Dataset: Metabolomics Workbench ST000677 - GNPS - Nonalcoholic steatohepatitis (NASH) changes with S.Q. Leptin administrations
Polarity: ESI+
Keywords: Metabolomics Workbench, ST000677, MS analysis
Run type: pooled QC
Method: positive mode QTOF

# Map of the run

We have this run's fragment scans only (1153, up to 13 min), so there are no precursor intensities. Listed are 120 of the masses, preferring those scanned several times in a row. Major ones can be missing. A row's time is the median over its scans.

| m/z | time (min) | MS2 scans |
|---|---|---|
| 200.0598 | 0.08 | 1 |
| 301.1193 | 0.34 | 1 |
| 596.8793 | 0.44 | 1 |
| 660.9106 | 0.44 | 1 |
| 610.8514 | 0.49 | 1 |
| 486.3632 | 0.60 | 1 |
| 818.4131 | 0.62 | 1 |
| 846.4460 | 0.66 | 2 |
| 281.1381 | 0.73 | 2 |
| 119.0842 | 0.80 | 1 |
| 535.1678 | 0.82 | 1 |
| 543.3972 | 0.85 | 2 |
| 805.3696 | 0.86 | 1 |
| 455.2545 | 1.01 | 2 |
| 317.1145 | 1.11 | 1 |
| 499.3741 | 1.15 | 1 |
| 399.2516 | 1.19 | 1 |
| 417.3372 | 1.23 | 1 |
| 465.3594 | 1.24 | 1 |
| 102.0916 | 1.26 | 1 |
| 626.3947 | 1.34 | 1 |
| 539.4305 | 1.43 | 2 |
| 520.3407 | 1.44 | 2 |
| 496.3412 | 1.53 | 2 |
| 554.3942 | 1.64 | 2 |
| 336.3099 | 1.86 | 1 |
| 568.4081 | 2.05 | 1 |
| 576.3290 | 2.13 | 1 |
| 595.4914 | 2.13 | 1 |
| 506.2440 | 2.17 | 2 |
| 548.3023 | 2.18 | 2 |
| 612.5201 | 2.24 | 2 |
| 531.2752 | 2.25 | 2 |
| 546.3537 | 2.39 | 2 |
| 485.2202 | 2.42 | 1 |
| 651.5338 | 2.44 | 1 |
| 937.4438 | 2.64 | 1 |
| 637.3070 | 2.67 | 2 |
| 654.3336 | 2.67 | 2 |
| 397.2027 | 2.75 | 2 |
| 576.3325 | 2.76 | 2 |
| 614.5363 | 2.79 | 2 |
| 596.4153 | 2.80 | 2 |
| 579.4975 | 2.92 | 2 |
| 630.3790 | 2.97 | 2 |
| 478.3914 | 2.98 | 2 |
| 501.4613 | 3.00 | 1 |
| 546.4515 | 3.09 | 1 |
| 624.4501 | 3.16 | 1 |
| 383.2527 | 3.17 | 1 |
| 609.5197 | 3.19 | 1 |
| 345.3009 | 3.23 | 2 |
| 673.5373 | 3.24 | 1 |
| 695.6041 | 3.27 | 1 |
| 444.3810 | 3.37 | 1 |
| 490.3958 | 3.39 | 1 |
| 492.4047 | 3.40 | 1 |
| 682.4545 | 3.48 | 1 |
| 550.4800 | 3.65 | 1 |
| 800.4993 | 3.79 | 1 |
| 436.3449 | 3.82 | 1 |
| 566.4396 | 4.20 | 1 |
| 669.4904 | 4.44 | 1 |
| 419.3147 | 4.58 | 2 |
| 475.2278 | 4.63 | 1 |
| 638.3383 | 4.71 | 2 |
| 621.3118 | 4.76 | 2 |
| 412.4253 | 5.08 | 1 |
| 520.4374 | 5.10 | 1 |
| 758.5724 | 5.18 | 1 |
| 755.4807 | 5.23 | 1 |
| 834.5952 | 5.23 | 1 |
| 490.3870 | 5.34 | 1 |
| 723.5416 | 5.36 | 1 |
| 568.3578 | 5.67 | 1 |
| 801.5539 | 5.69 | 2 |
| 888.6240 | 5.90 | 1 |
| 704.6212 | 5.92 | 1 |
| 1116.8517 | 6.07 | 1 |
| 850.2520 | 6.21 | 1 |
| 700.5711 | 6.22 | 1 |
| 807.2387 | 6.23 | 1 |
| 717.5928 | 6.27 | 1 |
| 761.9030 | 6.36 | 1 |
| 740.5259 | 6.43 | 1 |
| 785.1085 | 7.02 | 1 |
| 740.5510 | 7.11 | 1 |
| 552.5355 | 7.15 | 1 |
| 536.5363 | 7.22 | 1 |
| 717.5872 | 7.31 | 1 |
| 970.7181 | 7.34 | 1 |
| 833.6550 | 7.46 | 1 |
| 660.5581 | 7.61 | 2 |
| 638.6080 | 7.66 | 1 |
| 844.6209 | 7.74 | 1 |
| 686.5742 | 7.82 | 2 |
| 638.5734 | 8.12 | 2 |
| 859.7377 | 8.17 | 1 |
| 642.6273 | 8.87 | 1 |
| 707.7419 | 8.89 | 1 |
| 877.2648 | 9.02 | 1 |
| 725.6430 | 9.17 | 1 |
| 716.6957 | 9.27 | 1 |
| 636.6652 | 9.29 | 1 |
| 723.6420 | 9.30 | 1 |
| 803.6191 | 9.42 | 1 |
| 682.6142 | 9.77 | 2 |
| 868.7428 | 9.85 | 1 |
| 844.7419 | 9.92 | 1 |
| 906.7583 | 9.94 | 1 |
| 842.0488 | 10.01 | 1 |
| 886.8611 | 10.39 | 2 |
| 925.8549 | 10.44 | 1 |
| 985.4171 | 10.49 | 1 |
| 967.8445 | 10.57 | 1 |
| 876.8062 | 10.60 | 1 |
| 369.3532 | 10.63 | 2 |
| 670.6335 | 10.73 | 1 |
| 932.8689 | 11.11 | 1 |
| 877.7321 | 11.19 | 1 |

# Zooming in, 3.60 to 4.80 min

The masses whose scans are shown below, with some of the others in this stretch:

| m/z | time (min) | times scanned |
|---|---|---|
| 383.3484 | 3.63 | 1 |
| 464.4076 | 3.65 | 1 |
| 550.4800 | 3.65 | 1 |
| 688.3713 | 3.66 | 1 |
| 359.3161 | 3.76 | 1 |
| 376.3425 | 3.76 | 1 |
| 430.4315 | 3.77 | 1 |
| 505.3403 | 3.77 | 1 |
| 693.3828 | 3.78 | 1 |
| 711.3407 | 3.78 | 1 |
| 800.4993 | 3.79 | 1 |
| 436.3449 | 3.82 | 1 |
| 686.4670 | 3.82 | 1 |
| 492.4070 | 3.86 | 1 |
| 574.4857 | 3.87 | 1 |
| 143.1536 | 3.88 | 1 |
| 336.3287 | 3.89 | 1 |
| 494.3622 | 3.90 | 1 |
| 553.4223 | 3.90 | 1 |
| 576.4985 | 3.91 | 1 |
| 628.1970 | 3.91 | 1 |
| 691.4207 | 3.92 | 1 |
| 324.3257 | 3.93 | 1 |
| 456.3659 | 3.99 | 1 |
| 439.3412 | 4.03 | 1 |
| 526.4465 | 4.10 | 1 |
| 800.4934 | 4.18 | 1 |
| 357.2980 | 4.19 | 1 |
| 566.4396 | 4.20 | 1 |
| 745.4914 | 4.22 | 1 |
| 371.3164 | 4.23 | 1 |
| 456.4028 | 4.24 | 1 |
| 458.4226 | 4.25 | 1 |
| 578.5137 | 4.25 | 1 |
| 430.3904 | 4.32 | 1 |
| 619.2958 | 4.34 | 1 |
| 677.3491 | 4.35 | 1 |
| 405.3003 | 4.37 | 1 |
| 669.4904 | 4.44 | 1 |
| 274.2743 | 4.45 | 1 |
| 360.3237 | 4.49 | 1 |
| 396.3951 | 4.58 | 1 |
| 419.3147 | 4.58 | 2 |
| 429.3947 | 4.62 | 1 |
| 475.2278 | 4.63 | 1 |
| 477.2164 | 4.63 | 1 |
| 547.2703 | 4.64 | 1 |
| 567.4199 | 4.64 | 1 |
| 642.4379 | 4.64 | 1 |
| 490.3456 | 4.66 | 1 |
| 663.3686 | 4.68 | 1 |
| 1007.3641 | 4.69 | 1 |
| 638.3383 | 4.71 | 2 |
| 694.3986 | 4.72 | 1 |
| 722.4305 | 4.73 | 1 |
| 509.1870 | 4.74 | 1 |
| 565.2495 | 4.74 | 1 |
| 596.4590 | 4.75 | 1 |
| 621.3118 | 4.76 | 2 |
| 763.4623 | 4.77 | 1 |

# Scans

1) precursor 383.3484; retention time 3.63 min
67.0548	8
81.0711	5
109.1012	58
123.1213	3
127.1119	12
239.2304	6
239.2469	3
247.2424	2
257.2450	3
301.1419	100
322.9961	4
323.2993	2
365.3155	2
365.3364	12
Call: Precursor loses H2O to 365.3364. By mass alone: 109.1012 C8H13+, 67.0548 C5H7+.

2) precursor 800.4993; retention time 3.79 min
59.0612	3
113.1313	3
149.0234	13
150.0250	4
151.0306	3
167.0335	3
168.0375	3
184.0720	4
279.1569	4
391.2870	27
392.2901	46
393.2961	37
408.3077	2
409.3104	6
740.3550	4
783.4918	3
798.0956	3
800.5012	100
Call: By mass alone: 113.1313 C8H17+, 59.0612 C2H7N2+.

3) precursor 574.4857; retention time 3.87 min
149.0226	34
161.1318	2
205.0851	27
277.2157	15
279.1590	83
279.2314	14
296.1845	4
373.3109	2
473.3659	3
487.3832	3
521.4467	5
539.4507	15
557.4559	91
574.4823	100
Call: Tentative composition C36H64NO4+.
Peak assignments: 574.4823 = C36H64NO4+ precursor; 557.4559 = C36H61O4+ (loss of NH3); 296.1845 = C16H26NO4+; 279.2314 = C18H31O2+; 279.1590 = C16H23O4+; 277.2157 = C18H29O2+; 205.0851 = C12H13O3+; 149.0226 = C8H5O3+

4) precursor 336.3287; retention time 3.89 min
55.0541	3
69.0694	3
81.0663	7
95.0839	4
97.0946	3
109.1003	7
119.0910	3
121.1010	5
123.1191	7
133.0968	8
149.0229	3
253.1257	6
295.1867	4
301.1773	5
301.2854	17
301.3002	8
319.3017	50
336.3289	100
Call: Precursor loses NH3 to 319.3017. By mass alone: 133.0968 C5H13N2O2+, 121.1010 C9H13+, 69.0694 C5H9+, 55.0541 C4H7+.

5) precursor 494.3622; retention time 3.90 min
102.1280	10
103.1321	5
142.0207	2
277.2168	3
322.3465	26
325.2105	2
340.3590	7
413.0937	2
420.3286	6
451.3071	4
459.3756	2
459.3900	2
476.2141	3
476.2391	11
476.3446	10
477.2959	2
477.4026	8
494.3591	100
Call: Tentatively the lipid LPE O-20:1 (C25H52NO6P, [M+H]+).
Peak assignments: 494.3591 = C25H53NO6P+ precursor; 340.3590 = C22H46NO+ (loss of C3H7O5P); 322.3465 = C22H44N+ (loss of C3H9O6P); 102.1280 = C6H16N+

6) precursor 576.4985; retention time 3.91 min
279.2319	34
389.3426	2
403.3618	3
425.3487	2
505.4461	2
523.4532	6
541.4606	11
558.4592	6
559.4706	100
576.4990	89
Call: C36H66NO4+; most likely C36H62O4 as [M+NH4]+. No structure assigned. A better scan would help confirm this.
Peak assignments: 576.4990 = C36H66NO4+ precursor; 559.4706 = C36H63O4+ (loss of NH3); 541.4606 = C36H61O3+ (loss of H2O + NH3); 523.4532 = C36H59O2+ (loss of 2 H2O + NH3); 279.2319 = C18H31O2+

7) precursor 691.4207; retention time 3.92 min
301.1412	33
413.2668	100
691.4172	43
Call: Tentative composition C40H60NaO8+. A better scan would help confirm this.

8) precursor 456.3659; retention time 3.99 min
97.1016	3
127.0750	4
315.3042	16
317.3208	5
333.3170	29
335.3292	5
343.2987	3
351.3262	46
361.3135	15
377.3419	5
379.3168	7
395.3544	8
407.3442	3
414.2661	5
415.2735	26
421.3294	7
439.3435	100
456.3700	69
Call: C26H50NO5+; most likely C26H46O5 as [M+NH4]+. No structure assigned.
Ranked candidates for C26H46O5 [M+NH4]+: CCCCCCCCCCCCCCCCCC=C1CC(CO)(COC(C)=O)OC1=O, p=0.23; not listed, p=0.77
Peak assignments: 456.3700 = C26H50NO5+ precursor; 439.3435 = C26H47O5+ (loss of NH3); 421.3294 = C26H45O4+ (loss of H2O + NH3); 377.3419 = C25H45O2+ (loss of CH5NO3); 351.3262 = C23H43O2+ (loss of C3H7NO3); 335.3292 = C23H43O+ (loss of C3H7NO4); 333.3170 = C23H41O+ (loss of C3H9NO4); 317.3208 = C23H41+ (loss of C3H9NO5); 315.3042 = C23H39+; 127.0750 = C7H11O2+

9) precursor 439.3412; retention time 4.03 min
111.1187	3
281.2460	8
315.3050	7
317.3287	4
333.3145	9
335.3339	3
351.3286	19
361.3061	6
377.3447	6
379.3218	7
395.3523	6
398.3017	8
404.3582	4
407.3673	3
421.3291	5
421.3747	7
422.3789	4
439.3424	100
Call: Appears at about the same time as scan 8, and the two masses fit one molecule, C26H46O5, as [M+NH4]+ there and [M+H]+ here. From this scan alone: Precursor loses H2O to 421.3291.

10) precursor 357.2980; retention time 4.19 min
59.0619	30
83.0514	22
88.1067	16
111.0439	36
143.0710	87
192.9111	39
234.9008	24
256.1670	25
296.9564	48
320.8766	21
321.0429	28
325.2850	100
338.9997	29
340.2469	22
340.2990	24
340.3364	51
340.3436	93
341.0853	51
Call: By mass alone: 143.0710 C7H11O3+.

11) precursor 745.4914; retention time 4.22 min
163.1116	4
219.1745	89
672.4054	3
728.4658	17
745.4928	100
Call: [M+NH4]+ of C44H61N3O6; best candidate, uncertain: CC(C)(C)c1cc(Cn2c(=O)n(Cc3cc(C(C)(C)C)c(O)c(C(C)(C)C)c3)c(=O)n(Cc3cc(C(C)(C)C)c(O)c(C(C)(C)C)c3)c2=O)ccc1O. Class: Benzene and substituted derivatives.
Ranked candidates for C44H61N3O6 [M+NH4]+: CC(C)(C)c1cc(Cn2c(=O)n(Cc3cc(C(C)(C)C)c(O)c(C(C)(C)C)c3)c(=O)n(Cc3cc(C(C)(C)C)c(O)c(C(C)(C)C)c3)c2=O)ccc1O, p=0.67; not listed, p=0.33
Peak assignments: 745.4928 = C44H65N4O6+ precursor; 728.4658 = C44H62N3O6+ (loss of NH3); 219.1745 = C15H23O+; 163.1116 = C11H15O+

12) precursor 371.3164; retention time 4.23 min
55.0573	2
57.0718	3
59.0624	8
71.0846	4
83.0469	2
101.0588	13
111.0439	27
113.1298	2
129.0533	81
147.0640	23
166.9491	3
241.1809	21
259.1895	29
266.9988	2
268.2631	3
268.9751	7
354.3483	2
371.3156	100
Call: Tentative composition C22H43O4+. A better scan would help confirm this.
Peak assignments: 371.3156 = C22H43O4+ precursor; 259.1895 = C14H27O4+ (loss of C8H16); 241.1809 = C14H25O3+ (loss of C8H18O); 147.0640 = C6H11O4+; 111.0439 = C6H7O2+; 101.0588 = C5H9O2+; 71.0846 = C5H11+

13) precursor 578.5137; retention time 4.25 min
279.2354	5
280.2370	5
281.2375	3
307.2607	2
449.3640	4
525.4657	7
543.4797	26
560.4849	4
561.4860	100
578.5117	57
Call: C36H68NO4+; most likely C36H64O4 as [M+NH4]+. No structure assigned. Class: Fatty Acyls.
Peak assignments: 578.5117 = C36H68NO4+ precursor; 561.4860 = C36H65O4+ (loss of NH3); 543.4797 = C36H63O3+ (loss of H2O + NH3); 525.4657 = C36H61O2+ (loss of 2 H2O + NH3)

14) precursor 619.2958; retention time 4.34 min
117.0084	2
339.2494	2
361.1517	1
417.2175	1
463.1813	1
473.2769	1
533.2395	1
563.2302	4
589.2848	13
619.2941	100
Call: Precursor loses CH2O to 589.2848, C4H8 to 563.2302.

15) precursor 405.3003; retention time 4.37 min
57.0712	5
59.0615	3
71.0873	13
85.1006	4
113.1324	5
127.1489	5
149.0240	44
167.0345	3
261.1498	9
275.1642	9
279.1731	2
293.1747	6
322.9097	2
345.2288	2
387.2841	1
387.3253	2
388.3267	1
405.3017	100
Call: Tentatively 2-O-(6-methylheptyl) 1-O-nonyl benzene-1,2-dicarboxylate, CCCCCCCCCOC(=O)c1ccccc1C(=O)OCCCCCC(C)C or a related isomer (C25H40O4, [M+H]+). Class: Benzene and substituted derivatives.
Peak assignments: 405.3017 = C25H41O4+ precursor; 293.1747 = C17H25O4+ (loss of C8H16); 275.1642 = C17H23O3+ (loss of C8H18O); 261.1498 = C16H21O3+ (loss of C9H20O); 167.0345 = C8H7O4+; 149.0240 = C8H5O3+; 127.1489 = C9H19+; 113.1324 = C8H17+; 85.1006 = C6H13+

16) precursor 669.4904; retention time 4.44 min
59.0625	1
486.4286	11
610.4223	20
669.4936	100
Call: C35H71N2NaO6P+; most likely C35H71N2O6P as [M+Na]+. No structure assigned.
Peak assignments: 669.4936 = C35H71N2NaO6P+ precursor; 610.4223 = C32H62NNaO6P+ (loss of C3H9N)

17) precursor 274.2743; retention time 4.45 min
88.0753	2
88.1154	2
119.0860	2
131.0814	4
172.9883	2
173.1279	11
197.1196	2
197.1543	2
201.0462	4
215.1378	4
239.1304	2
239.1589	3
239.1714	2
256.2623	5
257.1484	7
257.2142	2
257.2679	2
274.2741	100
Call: Precursor loses H2O to 256.2623. By mass alone: 88.0753 C4H10NO+.

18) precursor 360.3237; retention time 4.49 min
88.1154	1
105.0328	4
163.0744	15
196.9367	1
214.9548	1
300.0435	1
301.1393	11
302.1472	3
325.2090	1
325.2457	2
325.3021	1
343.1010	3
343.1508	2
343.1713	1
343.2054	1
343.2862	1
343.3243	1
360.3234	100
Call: Tentative composition C22H43NNaO+. This ion alone may not settle the call.

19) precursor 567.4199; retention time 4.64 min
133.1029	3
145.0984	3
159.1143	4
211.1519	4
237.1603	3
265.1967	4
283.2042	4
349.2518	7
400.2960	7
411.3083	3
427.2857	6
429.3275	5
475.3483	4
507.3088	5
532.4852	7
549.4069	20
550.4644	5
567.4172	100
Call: Precursor loses H2O to 549.4069.

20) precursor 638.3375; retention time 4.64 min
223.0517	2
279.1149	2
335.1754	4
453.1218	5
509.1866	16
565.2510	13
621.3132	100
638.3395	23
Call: Tentative composition C33H54NO7P2+.
Ranked candidates for C33H50O7P2 [M+NH4]+: CC(C)(C)c1ccc(OP2OCC3(CO2)COP(=O)(Oc2ccc(C(C)(C)C)cc2C(C)(C)C)OC3)c(C(C)(C)C)c1, p=0.39; not listed, p=0.61
Peak assignments: 638.3395 = C33H54NO7P2+ precursor; 621.3132 = C33H51O7P2+ (loss of NH3); 565.2510 = C29H43O7P2+ (loss of C4H11N); 509.1866 = C25H35O7P2+ (loss of C8H19N); 453.1218 = C21H27O7P2+ (loss of C12H27N)

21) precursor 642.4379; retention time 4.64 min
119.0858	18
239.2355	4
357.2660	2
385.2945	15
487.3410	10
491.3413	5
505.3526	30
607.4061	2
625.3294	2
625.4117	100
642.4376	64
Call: Candidate ion formulas, none certain: C38H60NO7+, score 0.67. The first would be C38H56O7 as [M+NH4]+. If C38H60NO7+: peaks explained: 625.4117 C38H57O7+, 505.3526 C30H49O6+, 487.3410 C30H47O5+, 385.2945 C22H41O5+, 119.0858 C9H11+.

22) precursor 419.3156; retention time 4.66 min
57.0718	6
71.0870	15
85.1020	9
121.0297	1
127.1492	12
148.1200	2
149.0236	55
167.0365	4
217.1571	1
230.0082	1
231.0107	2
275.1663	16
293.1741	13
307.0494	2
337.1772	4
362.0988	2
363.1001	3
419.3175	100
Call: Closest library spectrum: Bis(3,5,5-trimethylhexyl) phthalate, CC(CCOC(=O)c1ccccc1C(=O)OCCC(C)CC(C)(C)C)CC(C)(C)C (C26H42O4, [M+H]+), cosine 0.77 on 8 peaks; too weak to name it. By mass alone: 85.1020 C6H13+.

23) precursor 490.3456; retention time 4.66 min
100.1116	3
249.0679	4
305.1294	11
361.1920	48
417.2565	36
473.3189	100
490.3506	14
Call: Tentative composition C29H49NO3P+.
Peak assignments: 473.3189 = C29H46O3P+ (loss of NH3); 417.2565 = C25H38O3P+ (loss of C4H11N); 361.1920 = C21H30O3P+ (loss of C8H19N); 305.1294 = C17H22O3P+ (loss of C12H27N)

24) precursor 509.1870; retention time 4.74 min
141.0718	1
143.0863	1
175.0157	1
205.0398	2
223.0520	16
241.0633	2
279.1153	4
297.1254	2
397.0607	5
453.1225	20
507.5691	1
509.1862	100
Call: Likely metal adduct ion.

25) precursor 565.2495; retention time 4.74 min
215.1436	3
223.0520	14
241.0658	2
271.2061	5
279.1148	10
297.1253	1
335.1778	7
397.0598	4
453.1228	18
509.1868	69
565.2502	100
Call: Tentative composition C29H43O7P2+.
Peak assignments: 565.2502 = C29H43O7P2+ precursor; 509.1868 = C25H35O7P2+ (loss of C4H8); 453.1228 = C21H27O7P2+ (loss of C8H16); 397.0598 = C17H19O7P2+ (loss of C12H24); 271.2061 = C19H27O+; 223.0520 = C11H12O3P+; 215.1436 = C15H19O+

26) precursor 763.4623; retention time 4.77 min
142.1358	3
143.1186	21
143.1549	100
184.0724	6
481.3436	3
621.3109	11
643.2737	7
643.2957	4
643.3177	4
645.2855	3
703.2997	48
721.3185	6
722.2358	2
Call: By mass alone: 143.1549 C8H19N2+, 143.1186 C7H15N2O+.

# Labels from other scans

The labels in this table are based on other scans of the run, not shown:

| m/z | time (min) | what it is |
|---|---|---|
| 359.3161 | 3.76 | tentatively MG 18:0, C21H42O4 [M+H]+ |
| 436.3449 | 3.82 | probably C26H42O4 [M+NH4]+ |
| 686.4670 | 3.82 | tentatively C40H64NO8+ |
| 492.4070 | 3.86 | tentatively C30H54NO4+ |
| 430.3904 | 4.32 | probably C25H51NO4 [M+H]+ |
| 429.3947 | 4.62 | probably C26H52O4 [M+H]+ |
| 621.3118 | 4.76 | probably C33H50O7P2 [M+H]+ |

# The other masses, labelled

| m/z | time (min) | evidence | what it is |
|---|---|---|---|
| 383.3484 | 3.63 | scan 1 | not assigned |
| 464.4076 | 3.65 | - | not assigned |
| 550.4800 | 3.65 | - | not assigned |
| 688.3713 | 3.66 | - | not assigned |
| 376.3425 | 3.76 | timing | probably [M+NH4]+ of the molecule that gives 359.3161 (tentatively MG 18:0) |
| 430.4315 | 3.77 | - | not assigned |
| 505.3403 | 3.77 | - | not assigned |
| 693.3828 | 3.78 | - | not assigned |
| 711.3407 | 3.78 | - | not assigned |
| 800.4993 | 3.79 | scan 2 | not assigned |
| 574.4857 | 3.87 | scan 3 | tentatively C36H64NO4+ |
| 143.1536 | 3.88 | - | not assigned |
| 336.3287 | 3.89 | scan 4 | not assigned |
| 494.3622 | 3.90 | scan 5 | tentatively LPE O-20:1, C25H52NO6P [M+H]+ |
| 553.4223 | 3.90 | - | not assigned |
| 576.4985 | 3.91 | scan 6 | probably C36H62O4 [M+NH4]+ |
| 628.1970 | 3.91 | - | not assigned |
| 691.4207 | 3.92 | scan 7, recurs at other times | tentatively C40H60NaO8+ (perhaps background, or a peak's tail) |
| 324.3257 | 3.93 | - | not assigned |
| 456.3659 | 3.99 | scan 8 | probably C26H46O5 [M+NH4]+ |
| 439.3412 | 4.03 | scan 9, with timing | probably [M+H]+ of the molecule that gives 456.3659 (C26H46O5) |
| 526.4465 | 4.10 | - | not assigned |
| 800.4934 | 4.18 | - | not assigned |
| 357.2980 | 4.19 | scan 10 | not assigned |
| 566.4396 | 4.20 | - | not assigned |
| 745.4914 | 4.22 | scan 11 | tentatively CC(C)(C)c1cc(Cn2c(=O)n(Cc3cc(C(C)(C)C)c(O)c(C(C)(C)C)c3)c(=O)n(Cc3cc(C(C)(C)C)c(O)c(C(C)(C)C)c3)c2=O)ccc1O, C44H61N3O6 [M+NH4]+, usually a lab contaminant |
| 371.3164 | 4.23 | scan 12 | tentatively C22H43O4+ |
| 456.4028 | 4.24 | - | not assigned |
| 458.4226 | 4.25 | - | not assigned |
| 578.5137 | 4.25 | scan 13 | probably C36H64O4 [M+NH4]+ |
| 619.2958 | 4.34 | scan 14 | not assigned |
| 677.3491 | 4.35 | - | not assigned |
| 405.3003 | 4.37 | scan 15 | tentatively 2-O-(6-methylheptyl) 1-O-nonyl benzene-1,2-dicarboxylate or an isomer, C25H40O4 [M+H]+, usually a lab contaminant |
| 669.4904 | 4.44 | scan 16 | probably C35H71N2O6P [M+Na]+ |
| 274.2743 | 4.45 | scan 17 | not assigned |
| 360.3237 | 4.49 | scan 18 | tentatively C22H43NNaO+ |
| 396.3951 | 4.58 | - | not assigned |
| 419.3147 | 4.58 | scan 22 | not assigned |
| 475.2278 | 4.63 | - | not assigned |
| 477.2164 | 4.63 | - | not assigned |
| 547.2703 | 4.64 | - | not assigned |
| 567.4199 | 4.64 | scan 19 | not assigned |
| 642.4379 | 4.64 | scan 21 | not assigned |
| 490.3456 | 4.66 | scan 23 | tentatively C29H49NO3P+ |
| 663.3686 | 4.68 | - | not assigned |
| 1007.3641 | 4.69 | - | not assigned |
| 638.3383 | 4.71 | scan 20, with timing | probably [M+NH4]+ of the molecule that gives 621.3118 (C33H50O7P2) |
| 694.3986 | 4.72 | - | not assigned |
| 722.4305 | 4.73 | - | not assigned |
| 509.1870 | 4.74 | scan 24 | probably a metal adduct ion |
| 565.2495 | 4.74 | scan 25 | tentatively C29H43O7P2+ |
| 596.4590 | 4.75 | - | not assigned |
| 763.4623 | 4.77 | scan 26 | not assigned |

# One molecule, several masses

- At 3.76 min, 2 masses probably come from one molecule, tentatively MG 18:0 (C21H42O4): 359.3161 [M+H]+ and 376.3425 [M+NH4]+.
- At 3.99 min, 2 masses probably come from one molecule, C26H46O5: 456.3659 [M+NH4]+ and 439.3412 [M+H]+.
- At 4.76 min, 2 masses probably come from one molecule, C33H50O7P2: 621.3118 [M+H]+ and 638.3383 [M+NH4]+.